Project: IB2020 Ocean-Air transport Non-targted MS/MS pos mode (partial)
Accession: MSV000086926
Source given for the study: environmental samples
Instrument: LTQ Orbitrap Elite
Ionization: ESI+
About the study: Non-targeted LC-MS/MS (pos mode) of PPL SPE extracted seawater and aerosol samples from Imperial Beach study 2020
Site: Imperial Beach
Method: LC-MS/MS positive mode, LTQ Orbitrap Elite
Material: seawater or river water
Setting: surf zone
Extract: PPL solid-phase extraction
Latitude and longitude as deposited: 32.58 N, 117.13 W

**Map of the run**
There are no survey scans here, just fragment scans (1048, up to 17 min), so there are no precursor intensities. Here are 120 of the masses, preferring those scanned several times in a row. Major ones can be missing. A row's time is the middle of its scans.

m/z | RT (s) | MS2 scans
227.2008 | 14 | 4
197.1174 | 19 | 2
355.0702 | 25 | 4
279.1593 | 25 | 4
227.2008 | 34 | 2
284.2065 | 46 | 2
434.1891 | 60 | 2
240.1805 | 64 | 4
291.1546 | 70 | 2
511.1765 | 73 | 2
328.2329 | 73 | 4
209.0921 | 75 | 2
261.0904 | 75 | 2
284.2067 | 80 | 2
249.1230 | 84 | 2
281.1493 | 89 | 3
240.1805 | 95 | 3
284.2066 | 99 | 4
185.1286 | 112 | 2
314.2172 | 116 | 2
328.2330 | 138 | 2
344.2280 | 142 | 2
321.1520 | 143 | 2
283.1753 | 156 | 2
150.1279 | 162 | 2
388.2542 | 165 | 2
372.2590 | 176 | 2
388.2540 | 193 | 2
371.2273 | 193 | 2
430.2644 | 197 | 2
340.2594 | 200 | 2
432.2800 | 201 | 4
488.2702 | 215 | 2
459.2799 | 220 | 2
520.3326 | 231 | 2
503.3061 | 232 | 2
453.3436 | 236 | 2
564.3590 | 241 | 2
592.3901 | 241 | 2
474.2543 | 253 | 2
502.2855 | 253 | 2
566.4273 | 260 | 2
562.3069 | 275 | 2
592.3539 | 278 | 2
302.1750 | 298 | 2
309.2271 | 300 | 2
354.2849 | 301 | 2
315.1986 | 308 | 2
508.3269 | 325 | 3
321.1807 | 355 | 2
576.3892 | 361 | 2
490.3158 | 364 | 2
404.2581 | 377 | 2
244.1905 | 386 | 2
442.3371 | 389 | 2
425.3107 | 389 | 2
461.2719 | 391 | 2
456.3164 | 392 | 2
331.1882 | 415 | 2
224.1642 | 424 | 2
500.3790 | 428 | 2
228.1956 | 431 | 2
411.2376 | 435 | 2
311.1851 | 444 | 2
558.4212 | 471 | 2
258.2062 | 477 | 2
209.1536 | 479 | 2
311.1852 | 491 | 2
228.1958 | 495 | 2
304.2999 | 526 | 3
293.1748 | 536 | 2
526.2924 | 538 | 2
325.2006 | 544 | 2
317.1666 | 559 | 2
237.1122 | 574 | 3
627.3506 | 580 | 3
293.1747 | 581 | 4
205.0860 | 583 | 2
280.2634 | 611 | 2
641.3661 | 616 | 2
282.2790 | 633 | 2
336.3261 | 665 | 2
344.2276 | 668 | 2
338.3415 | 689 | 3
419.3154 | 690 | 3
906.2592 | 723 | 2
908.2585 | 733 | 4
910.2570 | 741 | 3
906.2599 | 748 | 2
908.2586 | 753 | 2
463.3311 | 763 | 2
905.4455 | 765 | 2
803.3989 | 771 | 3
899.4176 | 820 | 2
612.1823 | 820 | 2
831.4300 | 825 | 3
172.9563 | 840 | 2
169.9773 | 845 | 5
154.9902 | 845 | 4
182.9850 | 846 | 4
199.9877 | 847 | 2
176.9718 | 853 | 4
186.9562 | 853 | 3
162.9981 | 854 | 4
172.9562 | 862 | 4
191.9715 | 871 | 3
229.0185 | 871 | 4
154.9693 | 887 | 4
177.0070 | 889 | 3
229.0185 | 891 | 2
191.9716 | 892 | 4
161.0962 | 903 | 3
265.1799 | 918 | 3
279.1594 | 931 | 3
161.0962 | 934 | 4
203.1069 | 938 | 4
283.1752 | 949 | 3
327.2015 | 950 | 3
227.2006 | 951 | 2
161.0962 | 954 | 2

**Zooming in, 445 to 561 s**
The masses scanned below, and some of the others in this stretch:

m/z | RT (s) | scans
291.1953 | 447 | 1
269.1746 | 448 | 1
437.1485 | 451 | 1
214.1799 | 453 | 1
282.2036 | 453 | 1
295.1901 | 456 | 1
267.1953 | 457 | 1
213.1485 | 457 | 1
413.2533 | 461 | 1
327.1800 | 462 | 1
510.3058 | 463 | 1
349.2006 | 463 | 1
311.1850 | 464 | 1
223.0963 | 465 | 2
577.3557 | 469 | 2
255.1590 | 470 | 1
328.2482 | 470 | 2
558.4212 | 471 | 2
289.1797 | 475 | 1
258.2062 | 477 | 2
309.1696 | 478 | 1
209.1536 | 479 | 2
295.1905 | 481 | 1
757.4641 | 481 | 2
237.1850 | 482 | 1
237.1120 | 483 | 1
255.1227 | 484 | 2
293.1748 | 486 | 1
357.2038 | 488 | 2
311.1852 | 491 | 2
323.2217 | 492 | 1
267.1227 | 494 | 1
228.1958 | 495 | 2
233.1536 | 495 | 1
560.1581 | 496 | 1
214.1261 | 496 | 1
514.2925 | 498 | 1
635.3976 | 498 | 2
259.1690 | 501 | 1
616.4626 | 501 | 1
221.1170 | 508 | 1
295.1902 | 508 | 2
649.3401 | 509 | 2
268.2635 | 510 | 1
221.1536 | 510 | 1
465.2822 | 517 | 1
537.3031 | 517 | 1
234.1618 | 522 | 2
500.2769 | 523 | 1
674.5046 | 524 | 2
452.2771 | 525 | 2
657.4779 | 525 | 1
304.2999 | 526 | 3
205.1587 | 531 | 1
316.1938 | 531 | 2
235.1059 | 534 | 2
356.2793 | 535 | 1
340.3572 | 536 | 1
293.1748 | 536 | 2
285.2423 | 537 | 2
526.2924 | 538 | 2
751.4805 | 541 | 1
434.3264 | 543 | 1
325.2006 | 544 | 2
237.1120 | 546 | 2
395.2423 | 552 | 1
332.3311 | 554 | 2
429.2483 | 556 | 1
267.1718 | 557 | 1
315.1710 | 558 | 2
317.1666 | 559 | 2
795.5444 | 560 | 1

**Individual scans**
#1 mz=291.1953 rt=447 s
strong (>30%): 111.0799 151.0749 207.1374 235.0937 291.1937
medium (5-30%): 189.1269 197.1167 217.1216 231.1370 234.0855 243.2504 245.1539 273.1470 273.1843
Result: Ion formula C18H27O3+; adduct and structure open. (p = 0.99).
Assigned peaks:
  291.1937: C18H27O3+ precursor
  273.1843: C18H25O2+ loss of H2O
  231.1370: C15H19O2+ loss of C3H8O
  217.1216: C14H17O2+ loss of C4H10O
  207.1374: C13H19O2+ loss of C5H8O
  197.1167: C11H17O3+ loss of C7H10
  189.1269: C13H17O+
  151.0749: C9H11O2+
  111.0799: C7H11O+

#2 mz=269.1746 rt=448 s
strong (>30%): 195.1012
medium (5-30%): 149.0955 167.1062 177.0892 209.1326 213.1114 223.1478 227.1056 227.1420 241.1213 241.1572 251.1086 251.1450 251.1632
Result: Ion formula C15H25O4+; adduct and structure open. (p = 0.98).
Assigned peaks:
  251.1632: C15H23O3+ loss of H2O
  213.1114: C11H17O4+ loss of C4H8
  195.1012: C11H15O3+ loss of C4H10O
  167.1062: C10H15O2+
  149.0955: C10H13O+

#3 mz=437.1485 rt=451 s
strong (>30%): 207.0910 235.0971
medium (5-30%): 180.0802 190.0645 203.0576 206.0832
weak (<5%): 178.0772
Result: C22H21ClN6O2, seen as [M+H]+. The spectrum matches Losartan carboxylic acid, CCCCc1nc(Cl)c(C(=O)O)n1Cc1ccc(-c2ccccc2-c2nn[nH]n2)cc1 (MSI level 2). Compound class: Benzenoids / Benzene and substituted derivatives.
Assigned peaks:
  235.0971: C14H11N4+
  207.0910: C14H11N2+
  203.0576: C8H12ClN2O2+
  190.0645: C14H8N+
  180.0802: C13H10N+

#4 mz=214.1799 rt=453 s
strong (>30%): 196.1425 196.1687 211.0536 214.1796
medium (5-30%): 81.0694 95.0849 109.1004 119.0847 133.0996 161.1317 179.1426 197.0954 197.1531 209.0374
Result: Ion formula C12H24NO2+; adduct and structure open. (p = 0.99).
Assigned peaks:
  214.1796: C12H24NO2+ precursor
  197.1531: C12H21O2+ loss of NH3
  196.1687: C12H22NO+ loss of H2O
  179.1426: C12H19O+ loss of H2O + NH3
  161.1317: C12H17+ loss of 2 H2O + NH3
  119.0847: C9H11+
  109.1004: C8H13+
  95.0849: C7H11+
  81.0694: C6H9+
Ranked candidates for C12H23NO2 [M+H]+:
  36% 12-aminododec-5-enoic acid, NCCCCCCC=CCCCC(=O)O
  64% something else

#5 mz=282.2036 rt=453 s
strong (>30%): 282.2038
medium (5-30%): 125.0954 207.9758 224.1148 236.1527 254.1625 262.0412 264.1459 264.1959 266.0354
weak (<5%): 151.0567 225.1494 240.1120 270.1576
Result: Ion formula C14H29NNaO3+; adduct and structure open. This ion alone may not settle the call.

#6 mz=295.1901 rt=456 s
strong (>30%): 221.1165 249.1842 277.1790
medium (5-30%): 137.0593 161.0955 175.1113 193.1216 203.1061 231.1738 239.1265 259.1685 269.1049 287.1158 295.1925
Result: Level 3: related to the [M+H]+ ion of 3,4-Dimethyl-5-pentyl-2-furanpropanoic acid, CCCCCc1oc(CCC(=O)O)c(C)c1C, with +C3H4O (+56.0262 Da). That gives C17H26O4 ([M+H]+). The scaffold is a hypothesis.
Assigned peaks:
  295.1925: C17H27O4+ precursor
  277.1790: C17H25O3+ loss of H2O
  259.1685: C17H23O2+ loss of 2 H2O
  249.1842: C16H25O2+ loss of CH2O2
  231.1738: C16H23O+ loss of CH2O2 + H2O
  221.1165: C13H17O3+ loss of C4H10O
  193.1216: C12H17O2+
  175.1113: C12H15O+
  161.0955: C11H13O+

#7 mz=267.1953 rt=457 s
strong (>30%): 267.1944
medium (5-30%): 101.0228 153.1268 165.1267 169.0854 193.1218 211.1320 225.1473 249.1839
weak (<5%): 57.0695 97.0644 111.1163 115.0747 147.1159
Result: Ion formula C16H27O3+; adduct and structure open. (p = 0.99).
Assigned peaks:
  267.1944: C16H27O3+ precursor
  249.1839: C16H25O2+ loss of H2O
  225.1473: C13H21O3+ loss of C3H6
  211.1320: C12H19O3+ loss of C4H8
  193.1218: C12H17O2+ loss of C4H10O
  169.0854: C9H13O3+ loss of C7H14
  165.1267: C11H17O+
  153.1268: C10H17O+
  147.1159: C11H15+
  115.0747: C6H11O2+
  111.1163: C8H15+
  101.0228: C4H5O3+
  97.0644: C6H9O+
  57.0695: C4H9+

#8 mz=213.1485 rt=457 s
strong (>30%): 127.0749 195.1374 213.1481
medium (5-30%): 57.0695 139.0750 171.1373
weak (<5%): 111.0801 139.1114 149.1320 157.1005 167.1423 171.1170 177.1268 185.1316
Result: Ion formula C12H21O3+; adduct and structure open. (p = 1.00).
Assigned peaks:
  213.1481: C12H21O3+ precursor
  195.1374: C12H19O2+ loss of H2O
  171.1373: C10H19O2+ loss of C2H2O
  167.1423: C11H19O+ loss of CH2O2
  139.0750: C8H11O2+ loss of C4H10O
  127.0749: C7H11O2+ loss of C5H10O
  57.0695: C4H9+

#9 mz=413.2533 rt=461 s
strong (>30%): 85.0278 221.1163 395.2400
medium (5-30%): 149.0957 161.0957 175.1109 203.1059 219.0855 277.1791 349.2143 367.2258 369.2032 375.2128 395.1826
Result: Ion formula probably C22H37O7+. (p = 0.80).
Assigned peaks:
  395.2400: C22H35O6+ loss of H2O
  277.1791: C17H25O3+
  221.1163: C13H17O3+
  219.0855: C9H15O6+
  203.1059: C13H15O2+
  175.1109: C12H15O+
  161.0957: C11H13O+
  149.0957: C10H13O+
  85.0278: C4H5O2+

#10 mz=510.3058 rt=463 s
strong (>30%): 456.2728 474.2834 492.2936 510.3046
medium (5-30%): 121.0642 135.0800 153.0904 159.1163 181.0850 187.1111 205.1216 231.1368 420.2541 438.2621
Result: Ion formula C27H44NO8+; adduct and structure open. (p = 1.00).
Assigned peaks:
  510.3046: C27H44NO8+ precursor
  492.2936: C27H42NO7+ loss of H2O
  474.2834: C27H40NO6+ loss of 2 H2O
  456.2728: C27H38NO5+ loss of 3 H2O
  438.2621: C27H36NO4+
  231.1368: C15H19O2+
  205.1216: C13H17O2+
  187.1111: C13H15O+
  181.0850: C10H13O3+
  159.1163: C12H15+
  153.0904: C9H13O2+
  135.0800: C9H11O+
  121.0642: C8H9O+

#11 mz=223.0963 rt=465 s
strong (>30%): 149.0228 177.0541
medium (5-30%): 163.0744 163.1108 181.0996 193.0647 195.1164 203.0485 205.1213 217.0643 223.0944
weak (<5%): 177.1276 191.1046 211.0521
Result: Tentatively Diethyl phthalate, CCOC(=O)c1ccccc1C(=O)OCC (C12H14O4, [M+H]+). (p = 0.64).
Assigned peaks:
  223.0944: C12H15O4+ precursor
  177.0541: C10H9O3+ loss of C2H6O
  163.0744: C10H11O2+ loss of C2H4O2
  149.0228: C8H5O3+ loss of C4H10O
Ranked candidates for C12H14O4 [M+H]+:
  64% Diethyl phthalate, CCOC(=O)c1ccccc1C(=O)OCC
  36% something else

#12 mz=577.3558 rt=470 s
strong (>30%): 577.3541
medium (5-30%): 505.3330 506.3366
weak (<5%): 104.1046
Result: Tentatively CCCCCCCCOCCOCCOCCOCCOCCOCCOCCOCCOCCC(=O)O (C27H54O11, [M+Na]+). (p = 0.51).
Assigned peaks:
  577.3541: C27H54NaO11+ precursor
  505.3330: C24H50NaO9+ loss of C3H4O2
Ranked candidates for C27H54O11 [M+Na]+:
  51% CCCCCCCCOCCOCCOCCOCCOCCOCCOCCOCCOCCC(=O)O
  49% something else

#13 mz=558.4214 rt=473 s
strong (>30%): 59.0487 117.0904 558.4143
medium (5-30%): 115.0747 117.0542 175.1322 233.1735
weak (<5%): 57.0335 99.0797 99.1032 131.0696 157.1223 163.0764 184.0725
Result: Small ions: 117.0904 C6H13O2+, 117.0542 C5H9O3+, 115.0747 C6H11O2+, 99.0797 C6H11O+, 59.0487 C3H7O+, 57.0335 C3H5O+.

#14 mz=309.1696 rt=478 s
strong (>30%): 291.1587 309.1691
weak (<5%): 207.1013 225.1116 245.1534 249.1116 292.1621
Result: C17H25O5+; most likely C17H24O5 as [M+H]+. No structure assigned. (p = 0.96).
Assigned peaks:
  309.1691: C17H25O5+ precursor
  291.1587: C17H23O4+ loss of H2O
  249.1116: C14H17O4+ loss of C3H8O
  207.1013: C12H15O3+
Ranked candidates for C17H24O5 [M+H]+:
  10% Cc1c(O)c(C(=O)CC(C)C)c(O)c(C(=O)CC(C)C)c1O
  4% 1-(2,4,6-trihydroxy-3-methyl-5-pentanoylphenyl)pentan-1-one, CCCCC(=O)c1c(O)c(C)c(O)c(C(=O)CCCC)c1O
  86% something else

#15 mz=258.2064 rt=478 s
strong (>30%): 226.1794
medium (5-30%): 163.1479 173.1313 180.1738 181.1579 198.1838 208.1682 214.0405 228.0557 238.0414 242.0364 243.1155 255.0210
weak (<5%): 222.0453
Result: C14H28NO3+; most likely C14H27NO3 as [M+H]+. No structure assigned. This scan alone may not settle the call. (p = 0.73).
Assigned peaks:
  226.1794: C13H24NO2+ loss of CH4O
  208.1682: C13H22NO+
  198.1838: C12H24NO+ loss of C2H4O2
  181.1579: C12H21O+ loss of C2H7NO2
  180.1738: C12H22N+ loss of C2H6O3
  173.1313: C13H17+
  163.1479: C12H19+

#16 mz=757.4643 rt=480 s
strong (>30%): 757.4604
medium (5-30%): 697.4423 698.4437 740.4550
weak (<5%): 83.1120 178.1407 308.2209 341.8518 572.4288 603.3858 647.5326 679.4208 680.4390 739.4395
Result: Ion formula probably C42H65N2O10+. This scan alone may not settle the call.

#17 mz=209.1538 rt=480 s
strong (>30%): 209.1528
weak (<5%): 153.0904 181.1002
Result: Ion formula C13H21O2+; adduct and structure open. This scan alone may not settle the call. (p = 0.97).
Assigned peaks:
  209.1528: C13H21O2+ precursor
  153.0904: C9H13O2+ loss of C4H8

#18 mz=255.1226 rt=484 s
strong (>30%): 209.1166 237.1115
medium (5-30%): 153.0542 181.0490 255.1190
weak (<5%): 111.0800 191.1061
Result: C13H19O5+; most likely C13H18O5 as [M+H]+. No structure assigned. (p = 0.95).
Assigned peaks:
  255.1190: C13H19O5+ precursor
  237.1115: C13H17O4+ loss of H2O
  209.1166: C12H17O3+ loss of CH2O2
  191.1061: C12H15O2+ loss of CH2O2 + H2O
  181.0490: C9H9O4+ loss of C4H10O
  153.0542: C8H9O3+
Ranked candidates for C13H18O5 [M+H]+:
  26% CC(=O)C(CC(=O)O)C1=C(O)CC(C)(C)CC1=O
  22% CC1(C)CC(=O)C(=C(O)CCCC(=O)O)C(=O)C1
  9% CC1(C)CC2(C)CC(=O)C1C(C(=O)O)C2C(=O)O
  43% something else

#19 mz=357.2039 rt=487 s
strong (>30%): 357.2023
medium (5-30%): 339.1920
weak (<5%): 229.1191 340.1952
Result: C20H30NaO4+; most likely C20H30O4 as [M+Na]+. No structure assigned. (p = 0.78).
Assigned peaks:
  357.2023: C20H30NaO4+ precursor
  339.1920: C20H28NaO3+ loss of H2O
  229.1191: C13H18NaO2+

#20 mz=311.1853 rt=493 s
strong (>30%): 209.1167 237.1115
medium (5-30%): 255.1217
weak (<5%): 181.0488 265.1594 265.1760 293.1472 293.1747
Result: C17H27O5+; most likely C17H26O5 as [M+H]+. No structure assigned. (p = 0.83).
Assigned peaks:
  293.1747: C17H25O4+ loss of H2O
  255.1217: C13H19O5+ loss of C4H8
  237.1115: C13H17O4+ loss of C4H10O
  209.1167: C12H17O3+

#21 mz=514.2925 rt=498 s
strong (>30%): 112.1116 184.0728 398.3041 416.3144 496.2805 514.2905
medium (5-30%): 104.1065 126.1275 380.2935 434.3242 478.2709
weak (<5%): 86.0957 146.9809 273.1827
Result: A weak lead: LPC 18:5, C26H44NO7P, [M+H]+. (p = 0.59).
Assigned peaks:
  514.2905: C26H45NO7P+ precursor
  496.2805: C26H43NO6P+ loss of H2O
  478.2709: C26H41NO5P+ loss of 2 H2O
  434.3242: C26H44NO4+ loss of HPO3
  416.3144: C26H42NO3+ loss of H3PO4
  184.0728: C5H15NO4P+
  126.1275: C8H16N+
  112.1116: C7H14N+
  104.1065: C5H14NO+
  86.0957: C5H12N+

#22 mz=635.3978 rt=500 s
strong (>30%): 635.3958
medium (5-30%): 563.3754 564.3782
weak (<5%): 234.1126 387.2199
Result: C30H60NaO12+; most likely C30H60O12 as [M+Na]+. No structure assigned. This ion alone may not settle the call. (p = 0.87)

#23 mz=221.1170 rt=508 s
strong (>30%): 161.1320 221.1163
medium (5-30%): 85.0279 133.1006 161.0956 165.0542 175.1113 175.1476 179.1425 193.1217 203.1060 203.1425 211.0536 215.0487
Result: C13H17O3+; most likely C13H16O3 as [M+H]+. No structure assigned. (p = 0.79).
Assigned peaks:
  221.1163: C13H17O3+ precursor
  203.1060: C13H15O2+ loss of H2O
  193.1217: C12H17O2+ loss of CO
  175.1113: C12H15O+ loss of CH2O2
  165.0542: C9H9O3+ loss of C4H8
  161.0956: C11H13O+ loss of C2H4O2
  133.1006: C10H13+ loss of C3H4O3
  85.0279: C4H5O2+

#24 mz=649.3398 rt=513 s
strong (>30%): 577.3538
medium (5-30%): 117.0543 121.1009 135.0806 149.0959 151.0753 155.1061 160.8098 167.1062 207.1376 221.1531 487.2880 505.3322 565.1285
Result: C29H54NaO14+; most likely C29H54O14 as [M+Na]+. No structure assigned. (p = 0.79). Likely class: Glycerolipids. This scan alone may not settle the call.
Assigned peaks:
  577.3538: C27H54NaO11+ loss of C2O3
  505.3322: C24H50NaO9+
  487.2880: C25H43O9+
  221.1531: C14H21O2+
  207.1376: C13H19O2+
  167.1062: C10H15O2+
  155.1061: C9H15O2+
  151.0753: C9H11O2+
  149.0959: C10H13O+
  135.0806: C9H11O+
  121.1009: C9H13+
  117.0543: C5H9O3+

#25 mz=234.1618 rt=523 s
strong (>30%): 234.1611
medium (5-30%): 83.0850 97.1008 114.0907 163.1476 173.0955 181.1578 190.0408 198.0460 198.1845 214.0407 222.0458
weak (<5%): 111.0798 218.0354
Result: Losses from the precursor: HCl to 198.1845. Small ions: 163.1476 C12H19+, 114.0907 C6H12NO+, 97.1008 C7H13+, 83.0850 C6H11+.

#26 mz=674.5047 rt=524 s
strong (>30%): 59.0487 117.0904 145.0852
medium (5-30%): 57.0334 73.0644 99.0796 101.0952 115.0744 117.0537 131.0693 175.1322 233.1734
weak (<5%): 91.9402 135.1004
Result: [M+NH4]+ of C33H68O12, probably PPG (11), CC(O)COC(C)COC(C)COC(C)COC(C)COC(C)COC(C)COC(C)COC(C)COC(C)COC(C)CO. (p = 0.89).
Assigned peaks:
  233.1734: C12H25O4+
  175.1322: C9H19O3+
  145.0852: C7H13O3+
  135.1004: C6H15O3+
  131.0693: C6H11O3+
  117.0904: C6H13O2+
  117.0537: C5H9O3+
  115.0744: C6H11O2+
  101.0952: C6H13O+
  99.0796: C6H11O+
  73.0644: C4H9O+
  59.0487: C3H7O+
  57.0334: C3H5O+
Ranked candidates for C33H68O12 [M+NH4]+:
  89% PPG (11), CC(O)COC(C)COC(C)COC(C)COC(C)COC(C)COC(C)COC(C)COC(C)COC(C)COC(C)CO
  11% something else

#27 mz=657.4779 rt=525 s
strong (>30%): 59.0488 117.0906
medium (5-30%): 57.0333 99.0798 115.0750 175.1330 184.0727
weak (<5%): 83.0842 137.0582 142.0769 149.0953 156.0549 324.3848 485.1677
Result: Appears at about the same time as scan 26, and the two masses fit one molecule, C33H68O12, as [M+NH4]+ there and [M+H]+ here. PPG (11), CC(O)COC(C)COC(C)COC(C)COC(C)COC(C)COC(C)COC(C)COC(C)COC(C)COC(C)CO; C33H68O12, [M+H]+. No standard was run. (p = 0.90).
Assigned peaks:
  175.1330: C9H19O3+
  117.0906: C6H13O2+
  115.0750: C6H11O2+
  99.0798: C6H11O+
  59.0488: C3H7O+
  57.0333: C3H5O+
Ranked candidates for C33H68O12 [M+H]+:
  90% PPG (11), CC(O)COC(C)COC(C)COC(C)COC(C)COC(C)COC(C)COC(C)COC(C)COC(C)COC(C)CO
  10% something else

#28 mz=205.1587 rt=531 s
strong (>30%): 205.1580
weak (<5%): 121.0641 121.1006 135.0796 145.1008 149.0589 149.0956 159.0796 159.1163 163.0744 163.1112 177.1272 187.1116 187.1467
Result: Ion formula C14H21O+; adduct and structure open. (p = 1.00).
Assigned peaks:
  205.1580: C14H21O+ precursor
  187.1467: C14H19+ loss of H2O
  177.1272: C12H17O+ loss of C2H4
  163.1112: C11H15O+ loss of C3H6
  159.1163: C12H15+ loss of C2H6O
  149.0956: C10H13O+ loss of C4H8
  145.1008: C11H13+ loss of C3H8O
  135.0796: C9H11O+ loss of C5H10
  121.1006: C9H13+ loss of C5H8O
  121.0641: C8H9O+ loss of C6H12

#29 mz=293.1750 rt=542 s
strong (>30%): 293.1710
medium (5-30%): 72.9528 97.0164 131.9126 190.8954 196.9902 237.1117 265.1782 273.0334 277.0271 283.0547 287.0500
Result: Ion formula C17H25O4+; adduct and structure open. This scan alone may not settle the call.

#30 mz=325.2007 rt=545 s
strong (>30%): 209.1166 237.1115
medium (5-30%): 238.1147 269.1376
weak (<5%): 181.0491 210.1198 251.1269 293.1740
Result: C18H29O5+; most likely C18H28O5 as [M+H]+. No structure assigned. (p = 0.82).
Assigned peaks:
  269.1376: C14H21O5+ loss of C4H8
  237.1115: C13H17O4+ loss of C5H12O
  209.1166: C12H17O3+

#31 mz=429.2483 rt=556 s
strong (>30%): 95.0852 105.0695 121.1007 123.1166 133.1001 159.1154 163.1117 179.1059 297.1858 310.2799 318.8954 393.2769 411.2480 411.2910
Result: Ion formula probably C22H37O8+. (p = 0.57).
Assigned peaks:
  179.1059: C11H15O2+
  163.1117: C11H15O+
  159.1154: C12H15+
  133.1001: C10H13+
  123.1166: C9H15+
  121.1007: C9H13+
  105.0695: C8H9+
  95.0852: C7H11+

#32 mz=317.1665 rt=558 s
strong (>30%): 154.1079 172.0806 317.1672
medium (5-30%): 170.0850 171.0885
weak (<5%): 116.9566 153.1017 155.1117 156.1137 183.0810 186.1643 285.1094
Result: Small ions: 154.1079 C6H12N5+, 153.1017 C8H13N2O+.

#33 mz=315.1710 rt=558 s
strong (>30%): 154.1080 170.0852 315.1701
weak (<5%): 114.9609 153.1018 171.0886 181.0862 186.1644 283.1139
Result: Small ions: 154.1080 C6H12N5+, 153.1018 C8H13N2O+.

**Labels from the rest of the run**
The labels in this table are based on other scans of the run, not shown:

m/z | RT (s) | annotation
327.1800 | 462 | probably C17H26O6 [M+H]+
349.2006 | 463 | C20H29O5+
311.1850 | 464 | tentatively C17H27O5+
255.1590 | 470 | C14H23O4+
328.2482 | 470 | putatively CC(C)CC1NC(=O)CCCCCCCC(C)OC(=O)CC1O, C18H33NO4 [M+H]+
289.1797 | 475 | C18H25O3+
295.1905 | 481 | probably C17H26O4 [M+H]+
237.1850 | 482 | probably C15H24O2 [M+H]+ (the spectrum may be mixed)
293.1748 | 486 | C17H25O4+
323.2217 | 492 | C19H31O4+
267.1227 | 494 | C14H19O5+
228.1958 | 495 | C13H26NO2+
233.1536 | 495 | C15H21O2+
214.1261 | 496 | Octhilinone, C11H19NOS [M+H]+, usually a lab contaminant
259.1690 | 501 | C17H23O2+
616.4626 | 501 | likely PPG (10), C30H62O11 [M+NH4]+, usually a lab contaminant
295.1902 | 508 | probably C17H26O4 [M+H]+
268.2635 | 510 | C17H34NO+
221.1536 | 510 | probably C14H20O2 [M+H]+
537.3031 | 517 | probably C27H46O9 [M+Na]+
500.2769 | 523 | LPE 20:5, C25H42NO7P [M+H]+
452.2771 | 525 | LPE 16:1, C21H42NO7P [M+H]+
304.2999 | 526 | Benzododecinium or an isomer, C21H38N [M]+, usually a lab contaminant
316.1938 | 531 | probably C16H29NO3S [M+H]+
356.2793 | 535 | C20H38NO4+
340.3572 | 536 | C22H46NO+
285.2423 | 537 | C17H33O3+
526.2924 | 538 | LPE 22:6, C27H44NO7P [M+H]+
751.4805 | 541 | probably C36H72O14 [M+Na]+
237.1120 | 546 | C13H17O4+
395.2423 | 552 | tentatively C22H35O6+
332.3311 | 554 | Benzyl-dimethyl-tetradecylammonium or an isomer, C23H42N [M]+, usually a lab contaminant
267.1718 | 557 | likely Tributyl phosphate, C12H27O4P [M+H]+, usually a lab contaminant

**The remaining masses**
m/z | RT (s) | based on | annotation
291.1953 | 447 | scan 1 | C18H27O3+
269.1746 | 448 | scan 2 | C15H25O4+
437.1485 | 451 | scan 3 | putatively Losartan carboxylic acid, C22H21ClN6O2 [M+H]+
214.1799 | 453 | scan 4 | C12H24NO2+
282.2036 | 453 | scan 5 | probably C14H29NNaO3+
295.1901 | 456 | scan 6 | probably C17H26O4 [M+H]+
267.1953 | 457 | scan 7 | C16H27O3+
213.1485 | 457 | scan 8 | C12H21O3+
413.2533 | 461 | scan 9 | tentatively C22H37O7+
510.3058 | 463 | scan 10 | C27H44NO8+
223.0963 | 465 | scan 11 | tentatively Diethyl phthalate, C12H14O4 [M+H]+, usually a lab contaminant
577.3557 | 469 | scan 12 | tentatively CCCCCCCCOCCOCCOCCOCCOCCOCCOCCOCCOCCC(=O)O, C27H54O11 [M+Na]+, usually a lab contaminant
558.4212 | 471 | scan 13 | unlabelled
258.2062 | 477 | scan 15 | probably C14H27NO3 [M+H]+
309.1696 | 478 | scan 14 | probably C17H24O5 [M+H]+
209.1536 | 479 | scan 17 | probably C13H21O2+
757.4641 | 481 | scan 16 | tentatively C42H65N2O10+
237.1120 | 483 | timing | probably [M+H-H2O]+ of the molecule that gives 255.1227 (C13H18O5)
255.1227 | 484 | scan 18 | probably C13H18O5 [M+H]+
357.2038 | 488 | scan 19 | probably C20H30O4 [M+Na]+
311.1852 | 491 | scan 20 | probably C17H26O5 [M+H]+
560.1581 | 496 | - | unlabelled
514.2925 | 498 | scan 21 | tentatively LPC 18:5, C26H44NO7P [M+H]+
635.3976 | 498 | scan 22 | probably C30H60O12 [M+Na]+
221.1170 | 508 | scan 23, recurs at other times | probably C13H16O3 [M+H]+ (perhaps background, or a peak's tail)
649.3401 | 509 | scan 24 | probably C29H54O14 [M+Na]+
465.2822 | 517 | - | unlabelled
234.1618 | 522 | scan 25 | unlabelled
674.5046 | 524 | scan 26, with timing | probably [M+NH4]+ of the molecule that gives 657.4779 (PPG (11)), usually a lab contaminant
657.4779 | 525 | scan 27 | PPG (11), C33H68O12 [M+H]+, usually a lab contaminant
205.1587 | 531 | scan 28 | C14H21O+
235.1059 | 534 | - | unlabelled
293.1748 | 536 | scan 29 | probably C17H25O4+
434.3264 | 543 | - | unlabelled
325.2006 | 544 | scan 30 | probably C18H28O5 [M+H]+
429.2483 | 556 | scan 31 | tentatively C22H37O8+
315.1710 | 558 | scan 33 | unlabelled
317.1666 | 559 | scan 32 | unlabelled
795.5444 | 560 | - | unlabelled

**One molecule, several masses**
- At 484 s, 2 masses probably come from one molecule, C13H18O5: 255.1227 [M+H]+ and 237.1120 [M+H-H2O]+.
- At 525 s, 2 masses probably come from one molecule, PPG (11) (C33H68O12), usually a lab contaminant: 657.4779 [M+H]+ and 674.5046 [M+NH4]+.